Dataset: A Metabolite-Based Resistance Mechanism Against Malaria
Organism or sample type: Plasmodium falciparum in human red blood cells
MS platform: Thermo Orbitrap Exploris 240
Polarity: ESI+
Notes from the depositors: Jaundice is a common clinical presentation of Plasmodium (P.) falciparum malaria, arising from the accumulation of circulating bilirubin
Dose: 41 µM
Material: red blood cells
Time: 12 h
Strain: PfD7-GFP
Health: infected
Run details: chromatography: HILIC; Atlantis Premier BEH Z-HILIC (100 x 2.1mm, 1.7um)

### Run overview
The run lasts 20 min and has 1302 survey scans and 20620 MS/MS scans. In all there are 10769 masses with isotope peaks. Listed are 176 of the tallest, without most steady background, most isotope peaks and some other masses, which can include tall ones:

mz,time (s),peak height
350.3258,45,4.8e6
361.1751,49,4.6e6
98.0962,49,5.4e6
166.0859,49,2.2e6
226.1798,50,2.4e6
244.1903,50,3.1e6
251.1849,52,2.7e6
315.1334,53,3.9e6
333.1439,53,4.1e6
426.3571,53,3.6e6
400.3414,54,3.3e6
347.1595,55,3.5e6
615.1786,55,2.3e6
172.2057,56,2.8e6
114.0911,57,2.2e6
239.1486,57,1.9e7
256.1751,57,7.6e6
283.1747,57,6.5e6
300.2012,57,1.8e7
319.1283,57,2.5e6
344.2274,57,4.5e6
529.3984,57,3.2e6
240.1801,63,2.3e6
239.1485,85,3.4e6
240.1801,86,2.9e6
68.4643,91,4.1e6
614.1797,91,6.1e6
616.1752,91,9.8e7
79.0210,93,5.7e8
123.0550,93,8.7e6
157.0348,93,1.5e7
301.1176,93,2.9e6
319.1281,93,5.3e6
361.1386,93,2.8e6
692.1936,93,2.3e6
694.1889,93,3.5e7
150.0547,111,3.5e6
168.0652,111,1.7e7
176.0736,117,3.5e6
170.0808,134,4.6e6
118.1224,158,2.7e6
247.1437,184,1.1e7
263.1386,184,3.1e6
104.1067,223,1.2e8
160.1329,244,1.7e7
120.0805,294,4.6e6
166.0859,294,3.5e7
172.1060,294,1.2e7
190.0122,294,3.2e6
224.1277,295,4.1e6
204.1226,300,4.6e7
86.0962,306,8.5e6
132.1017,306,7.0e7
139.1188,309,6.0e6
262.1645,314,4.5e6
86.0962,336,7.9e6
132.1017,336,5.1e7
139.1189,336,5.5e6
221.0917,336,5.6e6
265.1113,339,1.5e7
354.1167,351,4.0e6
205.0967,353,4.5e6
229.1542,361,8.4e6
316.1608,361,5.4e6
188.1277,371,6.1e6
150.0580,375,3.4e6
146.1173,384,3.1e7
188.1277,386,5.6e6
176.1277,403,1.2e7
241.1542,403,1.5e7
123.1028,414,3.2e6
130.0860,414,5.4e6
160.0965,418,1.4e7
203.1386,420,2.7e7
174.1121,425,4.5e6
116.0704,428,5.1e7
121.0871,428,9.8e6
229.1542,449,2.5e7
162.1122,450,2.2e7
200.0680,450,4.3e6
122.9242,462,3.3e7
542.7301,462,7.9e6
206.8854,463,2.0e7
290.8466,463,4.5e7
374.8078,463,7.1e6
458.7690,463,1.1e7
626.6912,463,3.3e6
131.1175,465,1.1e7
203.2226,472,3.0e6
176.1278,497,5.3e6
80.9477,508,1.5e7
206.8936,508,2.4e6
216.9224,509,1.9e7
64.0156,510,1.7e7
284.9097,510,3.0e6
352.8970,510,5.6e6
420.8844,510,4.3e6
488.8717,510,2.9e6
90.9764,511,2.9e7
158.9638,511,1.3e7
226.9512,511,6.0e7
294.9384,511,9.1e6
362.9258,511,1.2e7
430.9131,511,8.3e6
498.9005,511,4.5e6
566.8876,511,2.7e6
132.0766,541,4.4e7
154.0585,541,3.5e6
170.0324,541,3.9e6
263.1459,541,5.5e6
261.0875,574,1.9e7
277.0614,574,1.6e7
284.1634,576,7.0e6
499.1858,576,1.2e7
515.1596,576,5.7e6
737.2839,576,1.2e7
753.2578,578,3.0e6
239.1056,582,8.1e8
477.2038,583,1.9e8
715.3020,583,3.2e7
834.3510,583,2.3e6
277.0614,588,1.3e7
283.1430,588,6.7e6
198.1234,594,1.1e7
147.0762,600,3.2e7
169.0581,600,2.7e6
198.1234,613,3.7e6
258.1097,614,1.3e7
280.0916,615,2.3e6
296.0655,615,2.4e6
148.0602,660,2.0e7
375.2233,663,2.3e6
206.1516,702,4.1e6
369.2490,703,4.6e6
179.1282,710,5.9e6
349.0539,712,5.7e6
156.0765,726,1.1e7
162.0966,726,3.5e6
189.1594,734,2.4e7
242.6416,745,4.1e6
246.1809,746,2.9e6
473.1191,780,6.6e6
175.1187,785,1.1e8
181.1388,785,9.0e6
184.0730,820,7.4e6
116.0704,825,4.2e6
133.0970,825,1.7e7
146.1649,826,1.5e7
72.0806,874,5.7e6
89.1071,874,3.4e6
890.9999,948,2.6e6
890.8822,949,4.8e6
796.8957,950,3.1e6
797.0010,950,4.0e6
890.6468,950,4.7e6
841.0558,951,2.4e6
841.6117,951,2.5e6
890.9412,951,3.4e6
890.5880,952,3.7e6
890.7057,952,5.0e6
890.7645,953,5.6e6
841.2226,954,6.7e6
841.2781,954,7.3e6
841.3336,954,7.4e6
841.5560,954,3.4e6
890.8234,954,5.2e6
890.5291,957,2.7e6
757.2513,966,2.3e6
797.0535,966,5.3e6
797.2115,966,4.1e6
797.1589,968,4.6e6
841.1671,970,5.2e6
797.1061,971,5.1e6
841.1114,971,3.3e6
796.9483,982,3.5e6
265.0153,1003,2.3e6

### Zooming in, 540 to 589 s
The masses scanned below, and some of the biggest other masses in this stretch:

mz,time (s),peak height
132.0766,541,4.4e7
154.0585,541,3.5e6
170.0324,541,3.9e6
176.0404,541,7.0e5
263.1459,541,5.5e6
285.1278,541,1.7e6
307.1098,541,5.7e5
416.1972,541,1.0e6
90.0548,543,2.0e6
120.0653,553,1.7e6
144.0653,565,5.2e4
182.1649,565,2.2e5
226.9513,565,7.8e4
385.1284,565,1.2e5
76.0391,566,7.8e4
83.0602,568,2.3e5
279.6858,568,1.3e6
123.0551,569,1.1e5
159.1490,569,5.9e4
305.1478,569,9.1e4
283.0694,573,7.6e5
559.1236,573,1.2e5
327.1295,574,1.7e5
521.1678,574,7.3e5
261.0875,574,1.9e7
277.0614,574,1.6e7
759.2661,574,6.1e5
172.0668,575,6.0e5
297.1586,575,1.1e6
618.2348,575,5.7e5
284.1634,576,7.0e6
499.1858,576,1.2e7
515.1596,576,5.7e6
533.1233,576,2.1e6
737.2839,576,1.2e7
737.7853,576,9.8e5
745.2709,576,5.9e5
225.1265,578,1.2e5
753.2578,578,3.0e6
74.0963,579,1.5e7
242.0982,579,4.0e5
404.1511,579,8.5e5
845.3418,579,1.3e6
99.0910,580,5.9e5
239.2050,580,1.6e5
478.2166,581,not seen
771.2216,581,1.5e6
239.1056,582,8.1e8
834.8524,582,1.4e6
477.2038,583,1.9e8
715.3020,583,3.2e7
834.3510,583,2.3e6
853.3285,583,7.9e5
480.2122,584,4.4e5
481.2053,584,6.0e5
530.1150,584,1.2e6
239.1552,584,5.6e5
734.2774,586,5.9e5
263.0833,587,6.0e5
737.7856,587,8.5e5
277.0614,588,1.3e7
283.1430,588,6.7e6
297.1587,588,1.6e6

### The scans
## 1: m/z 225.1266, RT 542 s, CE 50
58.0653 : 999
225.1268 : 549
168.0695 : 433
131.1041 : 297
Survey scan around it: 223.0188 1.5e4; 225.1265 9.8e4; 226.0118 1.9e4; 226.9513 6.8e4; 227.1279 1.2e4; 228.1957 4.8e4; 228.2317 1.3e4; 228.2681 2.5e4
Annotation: Composition C8H21N2O3S+; not identified further. A better scan would help confirm this. Estimated probability 0.97.
Fragment ions:
225.1268 C8H21N2O3S+ (precursor)
168.0695 C5H14NO3S+ (C3H7N lost)
58.0653 C3H8N+ (C5H13NO3S lost)

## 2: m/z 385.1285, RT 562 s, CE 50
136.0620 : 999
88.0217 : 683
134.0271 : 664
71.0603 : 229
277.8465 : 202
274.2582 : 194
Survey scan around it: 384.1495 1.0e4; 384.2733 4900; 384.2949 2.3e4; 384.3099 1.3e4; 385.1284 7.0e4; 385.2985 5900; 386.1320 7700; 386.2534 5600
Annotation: [M+H]+ of C14H20N6O5S, probably S-adenosylhomocysteine, Nc1ncnc2c1ncn2C1OC(CSCCC(N)C(=O)O)C(O)C1O. Estimated probability 0.88. Class: 5'-deoxyribonucleosides.
Fragment ions:
136.0620 C5H6N5+ protonated adenine
134.0271 C4H8NO2S+ (piece *SCCC(N)C(=O)O)
88.0217 C3H6NS+
71.0603 C3H7N2+
Possible structures for C14H20N6O5S [M+H]+ (probability):
S-adenosylhomocysteine, Nc1ncnc2c1ncn2C1OC(CSCCC(N)C(=O)O)C(O)C1O (88%)
none of these (12%)

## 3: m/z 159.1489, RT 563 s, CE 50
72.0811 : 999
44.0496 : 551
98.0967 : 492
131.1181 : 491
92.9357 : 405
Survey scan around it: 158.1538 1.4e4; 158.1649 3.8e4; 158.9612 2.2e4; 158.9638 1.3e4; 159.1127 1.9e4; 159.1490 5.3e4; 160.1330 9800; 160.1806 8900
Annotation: Ion C8H19N2O+, likely [M+H]+ of C8H18N2O; structure open. Estimated probability 0.73. The spectrum may be mixed.
Fragment ions:
131.1181 C6H15N2O+ (C2H4 lost)
98.0967 C6H12N+ (C2H7NO lost)
72.0811 C4H10N+ (C4H9NO lost)
44.0496 C2H6N+ (C6H13NO lost)

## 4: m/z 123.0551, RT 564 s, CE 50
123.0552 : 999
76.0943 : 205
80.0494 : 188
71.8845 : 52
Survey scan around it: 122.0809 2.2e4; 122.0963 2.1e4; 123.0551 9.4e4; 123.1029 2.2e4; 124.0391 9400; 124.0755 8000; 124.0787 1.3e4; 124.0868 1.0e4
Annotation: Best ion formula, uncertain: C6H7N2O+.

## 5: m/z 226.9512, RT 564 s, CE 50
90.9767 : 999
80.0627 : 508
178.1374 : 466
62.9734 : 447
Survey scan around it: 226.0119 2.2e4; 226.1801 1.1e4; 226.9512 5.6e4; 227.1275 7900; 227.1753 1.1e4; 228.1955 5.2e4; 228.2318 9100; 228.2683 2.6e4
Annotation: Reads as salt cluster ion. A better scan would help confirm this. Estimated probability 0.95.

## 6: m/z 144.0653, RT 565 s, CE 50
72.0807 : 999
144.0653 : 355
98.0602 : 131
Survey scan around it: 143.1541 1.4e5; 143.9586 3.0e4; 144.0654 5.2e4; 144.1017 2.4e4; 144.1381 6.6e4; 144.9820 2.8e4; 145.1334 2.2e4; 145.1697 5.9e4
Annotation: Ion C6H10NO3+, likely [M+H]+ of C6H9NO3; structure open. A better scan would help confirm this. Estimated probability 0.82. The spectrum may be mixed.
Fragment ions:
144.0653 C6H10NO3+ (precursor)
98.0602 C5H8NO+ (CH2O2 lost)
72.0807 C4H10N+ (C2O3 lost)
Possible structures for C6H9NO3 [M+H]+ (probability):
Trimethadione, CN1C(=O)OC(C)(C)C1=O (20%)
none of these (80%)

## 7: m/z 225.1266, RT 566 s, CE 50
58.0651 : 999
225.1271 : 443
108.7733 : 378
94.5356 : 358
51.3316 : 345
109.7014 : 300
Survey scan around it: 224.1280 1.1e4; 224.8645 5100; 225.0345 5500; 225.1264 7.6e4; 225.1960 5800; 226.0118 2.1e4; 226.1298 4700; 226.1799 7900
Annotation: Composition C8H21N2O3S+; not identified further. A better scan would help confirm this.

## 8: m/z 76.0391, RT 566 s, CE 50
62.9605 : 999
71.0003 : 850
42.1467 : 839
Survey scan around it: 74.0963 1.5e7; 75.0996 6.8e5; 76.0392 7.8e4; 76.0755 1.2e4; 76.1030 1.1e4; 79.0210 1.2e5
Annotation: Best ion formula, uncertain: C2H6NO2+. A better scan would help confirm this. Some main peaks are unassigned, so the spectrum may be mixed.

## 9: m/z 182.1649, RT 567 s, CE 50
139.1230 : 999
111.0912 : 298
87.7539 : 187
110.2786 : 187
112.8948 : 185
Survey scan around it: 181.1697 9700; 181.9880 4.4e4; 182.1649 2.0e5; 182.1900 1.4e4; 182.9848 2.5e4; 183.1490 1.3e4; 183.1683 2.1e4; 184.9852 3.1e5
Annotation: Ion C10H20N3+, likely [M+H]+ of C10H19N3; structure open. Estimated probability 0.80.
Fragment ions:
139.1230 C8H15N2+ (C2H5N lost)
111.0912 C6H11N2+ (C4H9N lost)

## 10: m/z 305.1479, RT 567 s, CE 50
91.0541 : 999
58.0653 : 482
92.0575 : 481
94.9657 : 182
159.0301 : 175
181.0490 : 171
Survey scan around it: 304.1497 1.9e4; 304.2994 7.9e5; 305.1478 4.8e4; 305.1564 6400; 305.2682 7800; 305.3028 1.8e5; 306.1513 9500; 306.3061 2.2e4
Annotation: By mass alone: 91.0541 C7H7+, 58.0653 C3H8N+. Commonly read as 91.0541 (benzyl or tropylium), though other structures fit. No confident formula. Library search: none. The spectrum may be mixed.

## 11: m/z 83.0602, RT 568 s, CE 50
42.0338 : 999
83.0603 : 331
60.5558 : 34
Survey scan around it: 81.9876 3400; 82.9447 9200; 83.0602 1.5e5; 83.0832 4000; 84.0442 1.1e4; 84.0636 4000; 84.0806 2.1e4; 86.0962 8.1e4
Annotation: Composition C4H7N2+; not identified further. A better scan would help confirm this. Estimated probability 0.98.
Fragment ions:
83.0603 C4H7N2+ (precursor)
42.0338 C2H4N+ (C2H3N lost)

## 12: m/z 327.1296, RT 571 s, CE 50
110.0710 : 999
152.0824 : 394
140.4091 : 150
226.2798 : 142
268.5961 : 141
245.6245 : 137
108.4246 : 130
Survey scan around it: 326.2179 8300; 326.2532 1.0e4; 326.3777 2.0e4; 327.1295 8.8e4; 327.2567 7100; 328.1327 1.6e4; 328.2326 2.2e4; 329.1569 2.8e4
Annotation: Ion C13H19N4O6+, likely [M+H]+ of C13H18N4O6; structure open. Estimated probability 0.99. Class: Carboxylic acids and derivatives.
Fragment ions:
152.0824 C7H10N3O+ (C6H9NO5 lost)
110.0710 C5H8N3+
Possible structures for C13H18N4O6 [M+H]+ (probability):
CC(=O)NC(Cc1cnc[nH]1)C(=O)NC(CCC(=O)O)C(=O)O (in silico) (14%)
none of these (86%)

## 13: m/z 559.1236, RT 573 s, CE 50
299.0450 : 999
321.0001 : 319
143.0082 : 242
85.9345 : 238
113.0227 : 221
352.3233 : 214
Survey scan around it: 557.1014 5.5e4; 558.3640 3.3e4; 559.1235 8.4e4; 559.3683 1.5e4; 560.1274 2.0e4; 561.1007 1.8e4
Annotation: No confident formula. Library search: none.

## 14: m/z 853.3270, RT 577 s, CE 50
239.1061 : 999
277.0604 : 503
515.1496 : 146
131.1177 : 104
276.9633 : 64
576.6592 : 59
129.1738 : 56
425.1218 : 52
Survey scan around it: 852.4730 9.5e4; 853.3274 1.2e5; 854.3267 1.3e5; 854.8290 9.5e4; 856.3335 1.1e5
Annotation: Reads as multiply charged ion. Another ion of the same compound would help confirm this. Estimated probability 0.90.

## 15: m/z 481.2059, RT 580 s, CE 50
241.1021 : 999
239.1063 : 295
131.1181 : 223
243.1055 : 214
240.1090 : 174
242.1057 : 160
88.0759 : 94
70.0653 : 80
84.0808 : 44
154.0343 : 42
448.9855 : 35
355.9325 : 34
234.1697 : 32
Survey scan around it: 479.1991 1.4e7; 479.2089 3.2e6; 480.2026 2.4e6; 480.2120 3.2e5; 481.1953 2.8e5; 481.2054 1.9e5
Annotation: By mass alone: 131.1181 C6H15N2O+, 88.0759 C4H10NO+, 70.0653 C4H8N+. No confident formula. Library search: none. The spectrum may be mixed.

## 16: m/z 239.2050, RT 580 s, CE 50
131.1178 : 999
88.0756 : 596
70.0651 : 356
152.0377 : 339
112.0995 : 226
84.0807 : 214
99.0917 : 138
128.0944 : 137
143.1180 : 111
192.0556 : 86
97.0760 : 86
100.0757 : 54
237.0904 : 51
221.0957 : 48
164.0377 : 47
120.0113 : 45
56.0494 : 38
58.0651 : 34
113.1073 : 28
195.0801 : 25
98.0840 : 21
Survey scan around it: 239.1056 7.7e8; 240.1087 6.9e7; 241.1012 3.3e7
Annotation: No confident formula. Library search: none. The spectrum may be mixed.

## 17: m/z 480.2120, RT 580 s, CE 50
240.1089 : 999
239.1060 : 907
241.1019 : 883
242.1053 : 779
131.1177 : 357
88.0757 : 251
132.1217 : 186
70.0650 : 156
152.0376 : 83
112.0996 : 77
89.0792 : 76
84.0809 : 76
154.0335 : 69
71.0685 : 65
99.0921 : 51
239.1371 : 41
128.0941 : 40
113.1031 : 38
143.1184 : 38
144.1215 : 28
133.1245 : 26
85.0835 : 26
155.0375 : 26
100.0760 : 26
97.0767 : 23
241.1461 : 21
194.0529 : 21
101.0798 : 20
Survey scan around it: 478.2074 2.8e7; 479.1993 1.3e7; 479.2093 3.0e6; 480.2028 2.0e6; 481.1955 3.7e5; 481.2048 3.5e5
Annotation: By mass alone: 131.1177 C6H15N2O+, 88.0757 C4H10NO+, 84.0809 C5H10N+, 70.0650 C4H8N+. Commonly read as 70.0650 (proline immonium), though other structures fit. No confident formula. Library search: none. The spectrum may be mixed.

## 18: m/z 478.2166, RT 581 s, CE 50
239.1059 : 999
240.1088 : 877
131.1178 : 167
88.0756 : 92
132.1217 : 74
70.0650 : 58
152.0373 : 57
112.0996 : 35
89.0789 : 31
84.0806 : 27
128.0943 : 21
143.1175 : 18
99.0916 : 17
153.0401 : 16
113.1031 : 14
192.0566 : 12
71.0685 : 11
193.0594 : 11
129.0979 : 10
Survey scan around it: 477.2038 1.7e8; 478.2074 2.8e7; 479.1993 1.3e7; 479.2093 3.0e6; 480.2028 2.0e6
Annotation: By mass alone: 131.1178 C6H15N2O+, 88.0756 C4H10NO+, 70.0650 C4H8N+. No confident formula. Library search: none.

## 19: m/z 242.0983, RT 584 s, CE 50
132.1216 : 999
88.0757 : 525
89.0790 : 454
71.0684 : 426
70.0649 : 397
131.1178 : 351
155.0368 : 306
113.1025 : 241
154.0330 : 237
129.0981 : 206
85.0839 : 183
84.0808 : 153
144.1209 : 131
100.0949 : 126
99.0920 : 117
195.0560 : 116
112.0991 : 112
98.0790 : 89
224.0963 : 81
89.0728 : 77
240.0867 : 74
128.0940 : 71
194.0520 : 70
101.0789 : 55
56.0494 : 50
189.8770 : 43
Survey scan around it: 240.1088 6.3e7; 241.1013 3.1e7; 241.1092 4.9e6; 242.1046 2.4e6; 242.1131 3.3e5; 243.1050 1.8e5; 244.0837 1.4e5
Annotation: By mass alone: 88.0757 C4H10NO+, 84.0808 C5H10N+, 70.0649 C4H8N+. Commonly read as 84.0808 (lysine or pipecolate immonium), 70.0649 (proline immonium), though other structures fit. No confident formula. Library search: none. The spectrum may be mixed.

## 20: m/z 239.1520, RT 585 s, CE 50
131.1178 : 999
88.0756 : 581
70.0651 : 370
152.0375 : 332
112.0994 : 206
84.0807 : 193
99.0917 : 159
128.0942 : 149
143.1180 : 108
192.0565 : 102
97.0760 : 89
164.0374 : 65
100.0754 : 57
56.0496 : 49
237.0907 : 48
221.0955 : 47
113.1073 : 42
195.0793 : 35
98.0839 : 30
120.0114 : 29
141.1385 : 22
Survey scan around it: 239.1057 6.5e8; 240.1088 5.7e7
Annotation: By mass alone: 143.1180 C7H15N2O+, 131.1178 C6H15N2O+, 99.0917 C5H11N2+, 97.0760 C5H9N2+, 88.0756 C4H10NO+, 84.0807 C5H10N+, 70.0651 C4H8N+. Commonly read as 84.0807 (lysine or pipecolate immonium), 70.0651 (proline immonium), though other structures fit. No confident formula. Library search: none. The spectrum may be mixed.

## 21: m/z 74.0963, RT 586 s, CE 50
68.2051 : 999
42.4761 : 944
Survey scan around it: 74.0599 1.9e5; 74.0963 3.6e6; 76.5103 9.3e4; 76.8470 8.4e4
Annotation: Composition C4H12N+; not identified further. A better scan would help confirm this. Some main peaks are unassigned, so the spectrum may be mixed.

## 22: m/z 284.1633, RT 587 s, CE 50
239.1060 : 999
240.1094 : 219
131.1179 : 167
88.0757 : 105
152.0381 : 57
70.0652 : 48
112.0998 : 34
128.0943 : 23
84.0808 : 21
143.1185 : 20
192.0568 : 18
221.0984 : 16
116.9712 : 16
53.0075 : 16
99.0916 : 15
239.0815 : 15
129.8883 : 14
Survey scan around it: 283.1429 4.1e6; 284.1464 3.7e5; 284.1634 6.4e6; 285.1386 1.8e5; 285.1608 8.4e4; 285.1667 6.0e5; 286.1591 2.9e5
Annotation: Precursor loses C2H7N to 239.1060. Ranked ion formulas (unconfirmed): C10H26N3O4S+, score 0.70; C18H22NO2+, score 0.23. The first would be C10H25N3O4S as [M+H]+. If C10H26N3O4S+: assigned product ions: 239.1060 C8H19N2O4S+, 152.0381 C4H10NO3S+, 131.1179 C6H15N2O+, 88.0757 C4H10NO+, 70.0652 C4H8N+. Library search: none.

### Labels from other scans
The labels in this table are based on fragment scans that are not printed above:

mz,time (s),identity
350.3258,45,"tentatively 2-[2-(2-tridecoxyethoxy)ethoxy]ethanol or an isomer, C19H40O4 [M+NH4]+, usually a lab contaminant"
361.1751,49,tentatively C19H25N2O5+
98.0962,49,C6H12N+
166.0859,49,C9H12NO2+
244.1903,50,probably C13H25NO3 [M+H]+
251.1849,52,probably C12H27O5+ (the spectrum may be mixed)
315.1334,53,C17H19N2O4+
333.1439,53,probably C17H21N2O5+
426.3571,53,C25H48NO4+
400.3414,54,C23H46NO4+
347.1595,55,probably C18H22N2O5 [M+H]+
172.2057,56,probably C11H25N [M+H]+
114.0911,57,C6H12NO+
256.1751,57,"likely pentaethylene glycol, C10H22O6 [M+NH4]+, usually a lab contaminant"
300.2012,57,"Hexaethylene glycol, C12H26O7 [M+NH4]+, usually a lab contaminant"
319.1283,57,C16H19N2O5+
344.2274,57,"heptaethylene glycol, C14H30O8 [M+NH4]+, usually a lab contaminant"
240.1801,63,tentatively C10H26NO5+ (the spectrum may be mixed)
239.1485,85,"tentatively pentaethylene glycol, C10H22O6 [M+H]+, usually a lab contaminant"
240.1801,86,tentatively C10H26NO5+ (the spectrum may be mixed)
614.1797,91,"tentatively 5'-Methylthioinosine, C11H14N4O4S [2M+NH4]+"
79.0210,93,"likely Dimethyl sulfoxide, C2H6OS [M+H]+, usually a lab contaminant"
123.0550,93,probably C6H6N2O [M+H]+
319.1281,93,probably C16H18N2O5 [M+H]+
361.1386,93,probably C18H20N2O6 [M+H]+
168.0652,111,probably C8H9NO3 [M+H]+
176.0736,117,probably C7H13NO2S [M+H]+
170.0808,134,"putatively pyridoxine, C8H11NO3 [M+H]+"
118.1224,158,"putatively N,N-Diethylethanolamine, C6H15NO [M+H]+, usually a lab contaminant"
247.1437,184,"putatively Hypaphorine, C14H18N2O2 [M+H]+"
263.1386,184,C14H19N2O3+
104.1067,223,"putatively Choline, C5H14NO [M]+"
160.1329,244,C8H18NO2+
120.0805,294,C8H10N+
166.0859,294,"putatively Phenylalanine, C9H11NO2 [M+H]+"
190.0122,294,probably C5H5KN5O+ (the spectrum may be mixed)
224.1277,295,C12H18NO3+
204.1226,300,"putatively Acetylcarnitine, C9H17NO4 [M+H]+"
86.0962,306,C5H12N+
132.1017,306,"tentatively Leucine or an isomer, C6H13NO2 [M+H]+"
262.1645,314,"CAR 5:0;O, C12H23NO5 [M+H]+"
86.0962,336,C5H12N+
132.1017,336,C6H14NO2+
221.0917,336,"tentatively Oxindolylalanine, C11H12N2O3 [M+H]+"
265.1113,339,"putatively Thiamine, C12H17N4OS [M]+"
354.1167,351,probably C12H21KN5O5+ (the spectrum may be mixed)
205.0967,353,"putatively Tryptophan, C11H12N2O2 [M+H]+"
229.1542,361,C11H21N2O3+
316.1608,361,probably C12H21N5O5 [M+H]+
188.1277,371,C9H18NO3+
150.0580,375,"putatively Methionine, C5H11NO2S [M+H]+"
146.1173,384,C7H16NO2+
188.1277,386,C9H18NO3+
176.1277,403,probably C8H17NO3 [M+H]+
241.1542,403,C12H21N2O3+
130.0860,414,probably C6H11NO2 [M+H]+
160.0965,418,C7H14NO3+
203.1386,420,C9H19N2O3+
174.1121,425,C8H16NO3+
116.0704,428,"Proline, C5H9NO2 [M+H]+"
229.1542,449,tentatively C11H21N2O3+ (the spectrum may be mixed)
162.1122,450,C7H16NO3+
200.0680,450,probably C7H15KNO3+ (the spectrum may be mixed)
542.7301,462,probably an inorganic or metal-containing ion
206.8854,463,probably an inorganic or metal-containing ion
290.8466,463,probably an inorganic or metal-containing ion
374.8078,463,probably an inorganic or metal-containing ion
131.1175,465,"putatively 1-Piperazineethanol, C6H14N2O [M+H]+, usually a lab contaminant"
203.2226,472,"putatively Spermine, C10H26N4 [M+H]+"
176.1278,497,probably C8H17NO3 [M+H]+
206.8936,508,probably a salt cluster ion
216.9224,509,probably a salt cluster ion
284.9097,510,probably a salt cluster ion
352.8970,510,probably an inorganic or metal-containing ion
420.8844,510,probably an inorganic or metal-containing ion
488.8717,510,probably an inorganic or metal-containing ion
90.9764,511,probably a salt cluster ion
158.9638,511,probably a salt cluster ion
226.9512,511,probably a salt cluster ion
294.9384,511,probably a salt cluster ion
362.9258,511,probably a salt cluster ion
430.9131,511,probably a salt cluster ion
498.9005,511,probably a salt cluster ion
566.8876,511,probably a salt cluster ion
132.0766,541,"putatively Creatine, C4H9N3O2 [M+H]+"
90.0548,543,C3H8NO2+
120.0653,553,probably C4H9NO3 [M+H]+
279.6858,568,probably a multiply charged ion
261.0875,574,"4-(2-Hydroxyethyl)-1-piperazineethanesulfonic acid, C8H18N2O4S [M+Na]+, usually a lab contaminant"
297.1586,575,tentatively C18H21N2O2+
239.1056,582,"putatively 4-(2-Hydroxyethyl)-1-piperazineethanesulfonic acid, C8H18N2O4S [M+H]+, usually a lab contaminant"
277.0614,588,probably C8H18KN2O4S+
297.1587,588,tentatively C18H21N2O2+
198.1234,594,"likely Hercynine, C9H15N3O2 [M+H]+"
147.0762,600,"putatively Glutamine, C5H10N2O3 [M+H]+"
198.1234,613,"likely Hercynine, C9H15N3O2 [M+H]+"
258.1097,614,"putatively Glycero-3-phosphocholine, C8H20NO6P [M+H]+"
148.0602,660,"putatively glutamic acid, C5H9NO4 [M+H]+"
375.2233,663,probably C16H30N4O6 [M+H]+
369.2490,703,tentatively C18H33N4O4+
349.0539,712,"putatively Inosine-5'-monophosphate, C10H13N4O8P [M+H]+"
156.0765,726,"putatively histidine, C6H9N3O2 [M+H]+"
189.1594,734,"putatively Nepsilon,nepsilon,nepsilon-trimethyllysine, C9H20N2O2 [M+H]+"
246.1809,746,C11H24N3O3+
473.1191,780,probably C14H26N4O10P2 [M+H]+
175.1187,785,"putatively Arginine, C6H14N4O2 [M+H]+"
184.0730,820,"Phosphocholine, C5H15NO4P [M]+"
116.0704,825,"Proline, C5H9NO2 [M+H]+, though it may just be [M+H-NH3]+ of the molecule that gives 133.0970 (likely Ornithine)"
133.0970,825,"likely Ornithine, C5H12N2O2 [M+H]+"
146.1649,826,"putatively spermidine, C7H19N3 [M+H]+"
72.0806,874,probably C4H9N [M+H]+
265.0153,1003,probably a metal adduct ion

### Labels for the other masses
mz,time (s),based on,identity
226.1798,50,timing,probably [M+H-H2O]+ of the molecule that gives 244.1903 (C13H25NO3)
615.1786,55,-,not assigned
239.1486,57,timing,"probably [M+H]+ of the molecule that gives 256.1751 (likely pentaethylene glycol), usually a lab contaminant"
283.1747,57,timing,"probably [M+H]+ of the molecule that gives 300.2012 (Hexaethylene glycol), usually a lab contaminant"
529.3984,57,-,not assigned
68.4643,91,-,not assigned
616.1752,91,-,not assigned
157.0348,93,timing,"probably [2M+H]+ of the molecule that gives 79.0210 (likely Dimethyl sulfoxide), usually a lab contaminant"
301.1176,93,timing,probably [M+H-H2O]+ of the molecule that gives 319.1281 (C16H18N2O5)
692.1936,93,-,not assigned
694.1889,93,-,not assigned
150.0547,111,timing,probably [M+H-H2O]+ of the molecule that gives 168.0652 (C8H9NO3)
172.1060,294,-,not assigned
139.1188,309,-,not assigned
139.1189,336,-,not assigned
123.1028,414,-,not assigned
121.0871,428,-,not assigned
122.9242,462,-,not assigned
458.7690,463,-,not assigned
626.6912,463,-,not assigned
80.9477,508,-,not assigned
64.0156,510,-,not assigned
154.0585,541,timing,probably [M+Na]+ of the molecule that gives 132.0766 (putatively Creatine)
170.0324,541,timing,probably [M+K]+ of the molecule that gives 132.0766 (putatively Creatine)
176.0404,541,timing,probably [M+2Na-H]+ of the molecule that gives 132.0766 (putatively Creatine)
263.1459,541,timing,probably [2M+H]+ of the molecule that gives 132.0766 (putatively Creatine)
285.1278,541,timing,probably [2M+Na]+ of the molecule that gives 132.0766 (putatively Creatine)
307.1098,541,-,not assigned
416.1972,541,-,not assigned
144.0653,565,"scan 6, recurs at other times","probably C6H9NO3 [M+H]+ (the spectrum may be mixed) (perhaps background, or a peak's tail)"
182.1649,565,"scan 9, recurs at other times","probably C10H19N3 [M+H]+ (perhaps background, or a peak's tail)"
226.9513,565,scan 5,probably a salt cluster ion
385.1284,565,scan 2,"likely S-adenosylhomocysteine, C14H20N6O5S [M+H]+"
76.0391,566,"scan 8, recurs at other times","tentatively C2H6NO2+ (the spectrum may be mixed) (perhaps background, or a peak's tail)"
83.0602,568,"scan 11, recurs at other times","probably C4H7N2+ (perhaps background, or a peak's tail)"
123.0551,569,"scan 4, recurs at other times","tentatively C6H7N2O+ (perhaps background, or a peak's tail)"
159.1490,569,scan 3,probably C8H18N2O [M+H]+ (the spectrum may be mixed)
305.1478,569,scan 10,not assigned
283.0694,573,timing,"probably [M+2Na-H]+ of the molecule that gives 261.0875 (C8H18N2O4S), usually a lab contaminant"
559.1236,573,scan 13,not assigned
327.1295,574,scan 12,probably C13H18N4O6 [M+H]+
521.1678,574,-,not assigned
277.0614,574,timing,"probably [M+K]+ of the molecule that gives 261.0875 (C8H18N2O4S), usually a lab contaminant"
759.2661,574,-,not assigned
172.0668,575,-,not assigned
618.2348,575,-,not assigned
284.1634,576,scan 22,not assigned
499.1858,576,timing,"probably [2M+Na]+ of the molecule that gives 261.0875 (C8H18N2O4S), usually a lab contaminant"
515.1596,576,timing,"probably [2M+K]+ of the molecule that gives 261.0875 (C8H18N2O4S), usually a lab contaminant"
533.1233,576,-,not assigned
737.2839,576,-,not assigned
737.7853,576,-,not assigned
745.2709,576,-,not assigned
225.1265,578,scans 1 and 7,probably C8H21N2O3S+
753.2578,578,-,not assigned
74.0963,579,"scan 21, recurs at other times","probably C4H12N+ (the spectrum may be mixed) (perhaps background, or a peak's tail)"
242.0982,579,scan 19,not assigned
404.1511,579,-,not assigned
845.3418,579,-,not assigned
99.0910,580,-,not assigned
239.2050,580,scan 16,not assigned
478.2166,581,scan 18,not assigned
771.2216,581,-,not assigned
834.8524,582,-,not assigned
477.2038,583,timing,"probably [2M+H]+ of the molecule that gives 239.1056 (C8H18N2O4S), usually a lab contaminant"
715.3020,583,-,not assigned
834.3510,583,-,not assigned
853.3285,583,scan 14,probably a multiply charged ion
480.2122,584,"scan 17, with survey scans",probably an isotope peak of 477.2038
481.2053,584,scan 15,not assigned
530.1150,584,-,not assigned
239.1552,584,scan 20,not assigned
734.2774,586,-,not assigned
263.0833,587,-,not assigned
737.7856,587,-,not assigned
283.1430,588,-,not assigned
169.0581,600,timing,probably [M+Na]+ of the molecule that gives 147.0762 (putatively Glutamine)
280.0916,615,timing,probably [M+Na]+ of the molecule that gives 258.1097 (putatively Glycero-3-phosphocholine)
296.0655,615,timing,probably [M+K]+ of the molecule that gives 258.1097 (putatively Glycero-3-phosphocholine)
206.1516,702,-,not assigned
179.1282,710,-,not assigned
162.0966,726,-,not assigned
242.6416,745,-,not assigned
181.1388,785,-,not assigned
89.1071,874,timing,probably [M+NH4]+ of the molecule that gives 72.0806 (C4H9N)
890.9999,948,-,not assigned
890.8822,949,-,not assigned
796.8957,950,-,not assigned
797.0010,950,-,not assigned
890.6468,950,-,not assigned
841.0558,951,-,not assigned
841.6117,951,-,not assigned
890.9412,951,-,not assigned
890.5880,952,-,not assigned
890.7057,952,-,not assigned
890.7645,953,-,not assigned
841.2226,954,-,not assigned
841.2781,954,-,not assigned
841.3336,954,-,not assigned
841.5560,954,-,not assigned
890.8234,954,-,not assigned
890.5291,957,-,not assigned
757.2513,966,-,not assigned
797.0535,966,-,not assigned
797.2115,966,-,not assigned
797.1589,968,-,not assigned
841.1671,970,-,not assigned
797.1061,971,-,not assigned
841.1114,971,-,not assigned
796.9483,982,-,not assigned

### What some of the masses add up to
- At 50 s, 2 masses probably come from one molecule, C13H25NO3: 244.1903 [M+H]+ and 226.1798 [M+H-H2O]+.
- At 57 s, 2 masses probably come from one molecule, Hexaethylene glycol (C12H26O7), usually a lab contaminant: 300.2012 [M+NH4]+ and 283.1747 [M+H]+.
- At 57 s, 2 masses probably come from one molecule, likely pentaethylene glycol (C10H22O6), usually a lab contaminant: 256.1751 [M+NH4]+ and 239.1486 [M+H]+.
- At 93 s, 2 masses probably come from one molecule, likely Dimethyl sulfoxide (C2H6OS), usually a lab contaminant: 79.0210 [M+H]+ and 157.0348 [2M+H]+.
- At 93 s, 2 masses probably come from one molecule, C16H18N2O5: 319.1281 [M+H]+ and 301.1176 [M+H-H2O]+.
- At 111 s, 2 masses probably come from one molecule, C8H9NO3: 168.0652 [M+H]+ and 150.0547 [M+H-H2O]+.
- At 541 s, 6 masses probably come from one molecule, putatively Creatine (C4H9N3O2): 132.0766 [M+H]+, 154.0585 [M+Na]+, 170.0324 [M+K]+, 176.0404 [M+2Na-H]+, 263.1459 [2M+H]+ and 285.1278 [2M+Na]+.
- At 574 s, 5 masses probably come from one molecule, 4-(2-Hydroxyethyl)-1-piperazineethanesulfonic acid (C8H18N2O4S), usually a lab contaminant: 261.0875 [M+Na]+, 277.0614 [M+K]+, 283.0694 [M+2Na-H]+, 499.1858 [2M+Na]+ and 515.1596 [2M+K]+.
- At 582 s, 2 masses probably come from one molecule, putatively 4-(2-Hydroxyethyl)-1-piperazineethanesulfonic acid (C8H18N2O4S), usually a lab contaminant: 239.1056 [M+H]+ and 477.2038 [2M+H]+.
- At 600 s, 2 masses probably come from one molecule, putatively Glutamine (C5H10N2O3): 147.0762 [M+H]+ and 169.0581 [M+Na]+.
- At 614 s, 3 masses probably come from one molecule, putatively Glycero-3-phosphocholine (C8H20NO6P): 258.1097 [M+H]+, 280.0916 [M+Na]+ and 296.0655 [M+K]+.
- At 874 s, 2 masses probably come from one molecule, C4H9N: 72.0806 [M+H]+ and 89.1071 [M+NH4]+.